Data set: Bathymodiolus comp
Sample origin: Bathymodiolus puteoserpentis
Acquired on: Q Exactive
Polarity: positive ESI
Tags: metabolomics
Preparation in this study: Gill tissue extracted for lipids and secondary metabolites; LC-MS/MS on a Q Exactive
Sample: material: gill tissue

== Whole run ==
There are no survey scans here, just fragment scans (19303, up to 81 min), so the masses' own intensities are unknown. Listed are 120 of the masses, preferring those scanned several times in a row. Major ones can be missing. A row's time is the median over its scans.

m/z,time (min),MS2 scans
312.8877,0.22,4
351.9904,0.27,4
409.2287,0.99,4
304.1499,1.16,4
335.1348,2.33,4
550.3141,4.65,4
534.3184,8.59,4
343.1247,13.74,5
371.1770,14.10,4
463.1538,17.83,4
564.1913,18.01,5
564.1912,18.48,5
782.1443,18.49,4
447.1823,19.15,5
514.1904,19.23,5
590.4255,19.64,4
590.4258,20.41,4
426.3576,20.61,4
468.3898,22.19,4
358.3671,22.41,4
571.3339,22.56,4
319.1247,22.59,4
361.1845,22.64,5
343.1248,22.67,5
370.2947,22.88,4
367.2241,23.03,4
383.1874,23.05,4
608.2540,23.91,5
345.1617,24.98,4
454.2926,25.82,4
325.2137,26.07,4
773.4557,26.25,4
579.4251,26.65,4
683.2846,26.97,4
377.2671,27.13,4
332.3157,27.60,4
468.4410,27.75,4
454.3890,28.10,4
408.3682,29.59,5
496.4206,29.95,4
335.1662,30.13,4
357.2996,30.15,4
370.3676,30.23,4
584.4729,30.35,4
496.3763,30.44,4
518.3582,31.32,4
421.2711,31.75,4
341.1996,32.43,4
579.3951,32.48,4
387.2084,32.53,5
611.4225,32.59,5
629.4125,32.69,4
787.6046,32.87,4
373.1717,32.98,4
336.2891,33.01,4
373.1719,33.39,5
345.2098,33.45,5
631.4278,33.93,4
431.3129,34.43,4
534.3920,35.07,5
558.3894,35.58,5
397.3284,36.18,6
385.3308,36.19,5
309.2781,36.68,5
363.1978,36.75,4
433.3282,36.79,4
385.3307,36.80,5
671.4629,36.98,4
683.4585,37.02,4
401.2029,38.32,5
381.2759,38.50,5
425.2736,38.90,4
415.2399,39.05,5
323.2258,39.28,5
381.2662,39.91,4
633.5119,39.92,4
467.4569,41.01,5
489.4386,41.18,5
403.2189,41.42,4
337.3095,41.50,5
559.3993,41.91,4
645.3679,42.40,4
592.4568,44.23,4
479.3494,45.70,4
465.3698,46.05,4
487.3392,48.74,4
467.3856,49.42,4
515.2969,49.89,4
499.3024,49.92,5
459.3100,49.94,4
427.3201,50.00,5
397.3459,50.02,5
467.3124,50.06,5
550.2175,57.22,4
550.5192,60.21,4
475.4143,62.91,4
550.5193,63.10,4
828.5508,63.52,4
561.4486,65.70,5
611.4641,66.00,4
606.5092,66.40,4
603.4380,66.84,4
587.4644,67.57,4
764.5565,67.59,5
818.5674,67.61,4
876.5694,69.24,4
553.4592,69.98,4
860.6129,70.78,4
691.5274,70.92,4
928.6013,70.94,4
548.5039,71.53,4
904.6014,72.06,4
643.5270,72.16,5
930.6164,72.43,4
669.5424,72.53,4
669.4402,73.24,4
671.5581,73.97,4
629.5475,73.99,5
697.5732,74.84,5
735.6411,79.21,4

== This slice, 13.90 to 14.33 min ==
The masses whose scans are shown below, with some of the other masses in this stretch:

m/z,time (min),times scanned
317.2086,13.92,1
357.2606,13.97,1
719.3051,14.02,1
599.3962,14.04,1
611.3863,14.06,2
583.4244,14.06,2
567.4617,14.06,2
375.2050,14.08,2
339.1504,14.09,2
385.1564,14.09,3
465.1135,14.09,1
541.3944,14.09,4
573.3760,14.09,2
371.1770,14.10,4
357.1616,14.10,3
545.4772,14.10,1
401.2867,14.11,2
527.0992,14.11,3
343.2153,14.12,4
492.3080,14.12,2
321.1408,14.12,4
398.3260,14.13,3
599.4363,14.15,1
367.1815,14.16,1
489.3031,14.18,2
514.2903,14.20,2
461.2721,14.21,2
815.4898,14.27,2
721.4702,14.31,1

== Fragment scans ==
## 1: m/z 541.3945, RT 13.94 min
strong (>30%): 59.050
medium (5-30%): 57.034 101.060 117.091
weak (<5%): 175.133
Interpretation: Fragment formulas: 117.091 C6H13O2+, 101.060 C5H9O2+, 59.050 C3H7O+, 57.034 C3H5O+. Likely PPG (9), CC(O)COC(C)COC(C)COC(C)COC(C)COC(C)COC(C)COC(C)COC(C)CO (C27H56O10, [M+H]+). Estimated probability 0.70.
Candidates for C27H56O10 [M+H]+, with the chance of each: PPG (9), CC(O)COC(C)COC(C)COC(C)COC(C)COC(C)COC(C)COC(C)COC(C)CO 0.70 | none of these 0.30

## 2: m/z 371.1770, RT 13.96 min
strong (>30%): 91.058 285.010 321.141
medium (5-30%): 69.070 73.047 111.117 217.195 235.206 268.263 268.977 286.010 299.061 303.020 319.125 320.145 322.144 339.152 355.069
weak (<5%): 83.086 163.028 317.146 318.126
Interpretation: Neutral losses: CH4O to 339.152. Low-mass fragments fit 111.117 C8H15+, 69.070 C5H9+. No formula scored well. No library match.

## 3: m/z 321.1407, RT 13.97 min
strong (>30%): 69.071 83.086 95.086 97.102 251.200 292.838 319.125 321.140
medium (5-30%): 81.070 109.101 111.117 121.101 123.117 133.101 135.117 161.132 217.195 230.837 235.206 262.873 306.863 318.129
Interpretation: Low-mass fragments fit 109.101 C8H13+, 97.102 C7H13+, 95.086 C7H11+, 83.086 C6H11+, 69.071 C5H9+. No formula scored well. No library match.

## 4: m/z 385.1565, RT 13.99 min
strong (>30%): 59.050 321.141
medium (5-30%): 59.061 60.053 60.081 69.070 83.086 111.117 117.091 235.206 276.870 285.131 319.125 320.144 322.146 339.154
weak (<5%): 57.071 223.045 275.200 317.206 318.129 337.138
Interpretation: Neutral losses: CH2O2 + H2O to 321.141. Low-mass fragments fit 117.091 C6H13O2+, 111.117 C8H15+, 83.086 C6H11+, 69.070 C5H9+, 60.081 C3H10N+. No formula scored well. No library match.

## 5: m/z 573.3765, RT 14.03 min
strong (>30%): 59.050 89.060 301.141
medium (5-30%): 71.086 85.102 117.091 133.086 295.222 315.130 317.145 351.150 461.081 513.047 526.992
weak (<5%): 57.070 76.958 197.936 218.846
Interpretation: Low-mass fragments fit 133.086 C6H13O3+, 117.091 C6H13O2+, 89.060 C4H9O2+, 85.102 C6H13+, 59.050 C3H7O+. Possible markers: 133.086 (polyethylene glycol unit), 89.060 (polyethylene glycol unit). Ranked ion formulas (unconfirmed): C27H58O10P+ 0.47. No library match.

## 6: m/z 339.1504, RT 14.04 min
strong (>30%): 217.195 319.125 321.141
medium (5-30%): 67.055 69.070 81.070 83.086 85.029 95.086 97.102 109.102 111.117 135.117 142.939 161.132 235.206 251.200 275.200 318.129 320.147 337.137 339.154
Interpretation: Neutral losses: H2O to 321.141. Low-mass fragments fit 97.102 C7H13+, 95.086 C7H11+, 83.086 C6H11+, 81.070 C6H9+, 69.070 C5H9+. No formula scored well. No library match.

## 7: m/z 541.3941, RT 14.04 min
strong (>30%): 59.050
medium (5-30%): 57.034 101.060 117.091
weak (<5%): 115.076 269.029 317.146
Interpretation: Likely PPG (9), CC(O)COC(C)COC(C)COC(C)COC(C)COC(C)COC(C)COC(C)COC(C)CO (C27H56O10, [M+H]+). Estimated probability 0.71.
Candidates for C27H56O10 [M+H]+, with the chance of each: PPG (9), CC(O)COC(C)COC(C)COC(C)COC(C)COC(C)COC(C)COC(C)COC(C)CO 0.71 | none of these 0.29

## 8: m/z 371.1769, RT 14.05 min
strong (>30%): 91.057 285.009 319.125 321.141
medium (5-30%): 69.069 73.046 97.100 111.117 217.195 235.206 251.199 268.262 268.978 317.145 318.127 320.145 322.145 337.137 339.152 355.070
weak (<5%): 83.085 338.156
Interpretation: Neutral losses: CH4O to 339.152. Low-mass fragments fit 111.117 C8H15+. No formula scored well. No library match.

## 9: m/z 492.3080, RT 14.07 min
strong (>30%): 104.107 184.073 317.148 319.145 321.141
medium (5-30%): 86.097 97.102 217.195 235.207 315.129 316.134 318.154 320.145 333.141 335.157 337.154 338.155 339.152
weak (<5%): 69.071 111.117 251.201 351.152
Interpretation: Assigned ions: 235.207 C16H27O+, 184.073 C5H15NO4P+, 104.107 C5H14NO+. Fragments are those of a lysophosphatidylcholine. Mass fits LPC 16:2, C24H46NO7P, as [M+H]+. The chain is known only by its carbons and double bonds.

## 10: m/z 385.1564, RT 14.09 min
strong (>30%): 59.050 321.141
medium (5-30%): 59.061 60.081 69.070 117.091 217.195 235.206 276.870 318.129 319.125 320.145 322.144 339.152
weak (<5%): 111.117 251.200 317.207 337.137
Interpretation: Neutral losses: CH2O2 to 339.152, CH2O2 + H2O to 321.141. Low-mass fragments fit 117.091 C6H13O2+, 69.070 C5H9+, 60.081 C3H10N+, 59.061 C2H7N2+. No formula scored well. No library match.

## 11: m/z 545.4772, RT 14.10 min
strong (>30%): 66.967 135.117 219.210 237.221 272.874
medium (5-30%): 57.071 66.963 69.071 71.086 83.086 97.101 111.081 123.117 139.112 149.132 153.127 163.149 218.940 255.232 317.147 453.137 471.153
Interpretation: Ion formula probably C32H65O6+. Estimated probability 0.76.

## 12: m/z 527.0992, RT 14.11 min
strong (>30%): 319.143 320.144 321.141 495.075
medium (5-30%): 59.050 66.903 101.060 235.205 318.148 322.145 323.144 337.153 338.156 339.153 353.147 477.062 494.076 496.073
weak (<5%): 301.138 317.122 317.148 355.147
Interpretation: Neutral losses: CH4O to 495.075. Low-mass fragments fit 101.060 C5H9O2+. No formula scored well. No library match.

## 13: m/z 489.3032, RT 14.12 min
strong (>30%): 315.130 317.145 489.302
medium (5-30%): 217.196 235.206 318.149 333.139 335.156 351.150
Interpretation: Ion formula C23H46NaO9+; adduct and structure open. Another ion of the same compound would help confirm this. Much of the strong signal is not assigned to this ion.

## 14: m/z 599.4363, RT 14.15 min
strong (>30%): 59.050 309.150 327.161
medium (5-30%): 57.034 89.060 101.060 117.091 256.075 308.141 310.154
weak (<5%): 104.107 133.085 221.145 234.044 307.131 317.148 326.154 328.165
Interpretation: Ion formula probably C30H63O11+.

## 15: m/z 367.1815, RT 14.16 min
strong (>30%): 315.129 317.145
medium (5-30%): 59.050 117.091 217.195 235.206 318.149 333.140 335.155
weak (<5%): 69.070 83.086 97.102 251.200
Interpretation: Neutral losses: CH4O to 335.155. [M+H]+ of C22H23FN2O2; a weak lead is COC1(C#CC(O)(c2ccccc2)c2ccc(F)nc2)CN2CCC1CC2 or something close to it. Estimated probability 0.51.

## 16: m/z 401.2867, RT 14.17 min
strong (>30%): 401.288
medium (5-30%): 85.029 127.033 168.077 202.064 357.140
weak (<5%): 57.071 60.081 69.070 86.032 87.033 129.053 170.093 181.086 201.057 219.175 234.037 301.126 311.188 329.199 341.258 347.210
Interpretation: Low-mass fragments fit 170.093 C7H12N3O2+, 168.077 C7H10N3O2+, 85.029 C4H5O2+, 60.081 C3H10N+, 57.071 C4H9+. Possible markers: 85.029 (the acylcarnitine marker). No formula scored well. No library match.

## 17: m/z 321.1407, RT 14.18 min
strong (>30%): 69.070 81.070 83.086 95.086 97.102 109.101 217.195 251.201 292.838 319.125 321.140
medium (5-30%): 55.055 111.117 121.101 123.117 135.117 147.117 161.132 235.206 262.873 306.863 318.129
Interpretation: Low-mass fragments fit 97.102 C7H13+, 95.086 C7H11+, 83.086 C6H11+, 81.070 C6H9+, 69.070 C5H9+. No formula scored well. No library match.

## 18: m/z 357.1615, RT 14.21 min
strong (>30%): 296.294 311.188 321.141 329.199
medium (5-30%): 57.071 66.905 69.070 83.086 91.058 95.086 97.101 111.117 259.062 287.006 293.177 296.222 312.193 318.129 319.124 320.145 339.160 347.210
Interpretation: Neutral losses: 2 H2O to 321.141. Low-mass fragments fit 111.117 C8H15+, 97.101 C7H13+, 95.086 C7H11+, 83.086 C6H11+, 69.070 C5H9+. No formula scored well. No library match.

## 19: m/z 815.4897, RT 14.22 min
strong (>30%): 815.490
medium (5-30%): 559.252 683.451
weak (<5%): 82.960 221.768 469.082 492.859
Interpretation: Neutral losses: C5H8O4 to 683.451. Ion formula probably C44H72NaO12+. A better scan would help confirm this. Estimated probability 0.78.

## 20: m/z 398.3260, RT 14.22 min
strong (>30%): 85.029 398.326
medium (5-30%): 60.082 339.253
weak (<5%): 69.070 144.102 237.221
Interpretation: Fragments: 339.253 C20H35O4+, 85.029 C4H5O2+, 60.082 C3H10N+. CAR 16:1, C23H43NO4, [M+H]+; acylcarnitine by its class-specific fragments.

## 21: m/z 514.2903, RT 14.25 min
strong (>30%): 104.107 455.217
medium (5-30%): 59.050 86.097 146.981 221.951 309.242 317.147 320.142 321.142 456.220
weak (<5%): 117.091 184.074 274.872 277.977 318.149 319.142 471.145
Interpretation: Elutes with scan 9, and the two masses fit one molecule, C24H46NO7P, as [M+H]+ there and [M+Na]+ here. Lipid LPC 16:2 (C24H46NO7P, [M+Na]+); chains and positions are not fixed. Estimated probability 0.94.

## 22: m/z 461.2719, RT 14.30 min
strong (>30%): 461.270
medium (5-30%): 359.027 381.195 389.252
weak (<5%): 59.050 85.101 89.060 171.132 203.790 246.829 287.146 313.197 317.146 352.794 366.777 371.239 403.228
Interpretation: Low-mass fragments fit 89.060 C4H9O2+, 85.101 C6H13+, 59.050 C3H7O+. Possible markers: 89.060 (polyethylene glycol unit). No formula scored well. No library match.

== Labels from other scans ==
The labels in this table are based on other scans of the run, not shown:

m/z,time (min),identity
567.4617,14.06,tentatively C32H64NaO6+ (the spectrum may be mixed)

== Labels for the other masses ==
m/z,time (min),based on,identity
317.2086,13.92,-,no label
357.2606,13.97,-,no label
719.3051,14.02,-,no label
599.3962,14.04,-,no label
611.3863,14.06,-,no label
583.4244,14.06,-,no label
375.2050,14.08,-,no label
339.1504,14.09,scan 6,no label
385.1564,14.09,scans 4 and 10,no label
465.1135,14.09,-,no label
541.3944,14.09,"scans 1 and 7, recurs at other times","likely PPG (9), C27H56O10 [M+H]+, usually a lab contaminant (perhaps background, or a peak's tail)"
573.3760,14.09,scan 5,no label
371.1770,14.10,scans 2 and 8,no label
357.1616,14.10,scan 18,no label
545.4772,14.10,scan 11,tentatively C32H65O6+
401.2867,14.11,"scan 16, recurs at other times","no label (perhaps background, or a peak's tail)"
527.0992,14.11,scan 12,no label
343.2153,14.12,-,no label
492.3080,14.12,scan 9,"LPC 16:2, C24H46NO7P [M+H]+"
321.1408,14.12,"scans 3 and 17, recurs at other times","no label (perhaps background, or a peak's tail)"
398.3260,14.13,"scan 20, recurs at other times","CAR 16:1, C23H43NO4 [M+H]+ (perhaps background, or a peak's tail)"
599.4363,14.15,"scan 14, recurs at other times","tentatively C30H63O11+ (perhaps background, or a peak's tail)"
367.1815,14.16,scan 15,"tentatively COC1(C#CC(O)(c2ccccc2)c2ccc(F)nc2)CN2CCC1CC2 or an isomer, C22H23FN2O2 [M+H]+"
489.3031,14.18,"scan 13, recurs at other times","probably C23H46NaO9+ (the spectrum may be mixed) (perhaps background, or a peak's tail)"
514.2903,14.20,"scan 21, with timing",probably [M+Na]+ of the molecule that gives 492.3080 (LPC 16:2)
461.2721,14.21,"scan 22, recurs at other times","no label (perhaps background, or a peak's tail)"
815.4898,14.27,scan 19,tentatively C44H72NaO12+
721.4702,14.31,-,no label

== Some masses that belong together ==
- At 14.12 min, 2 masses probably come from one molecule, LPC 16:2 (C24H46NO7P): 492.3080 [M+H]+ and 514.2903 [M+Na]+.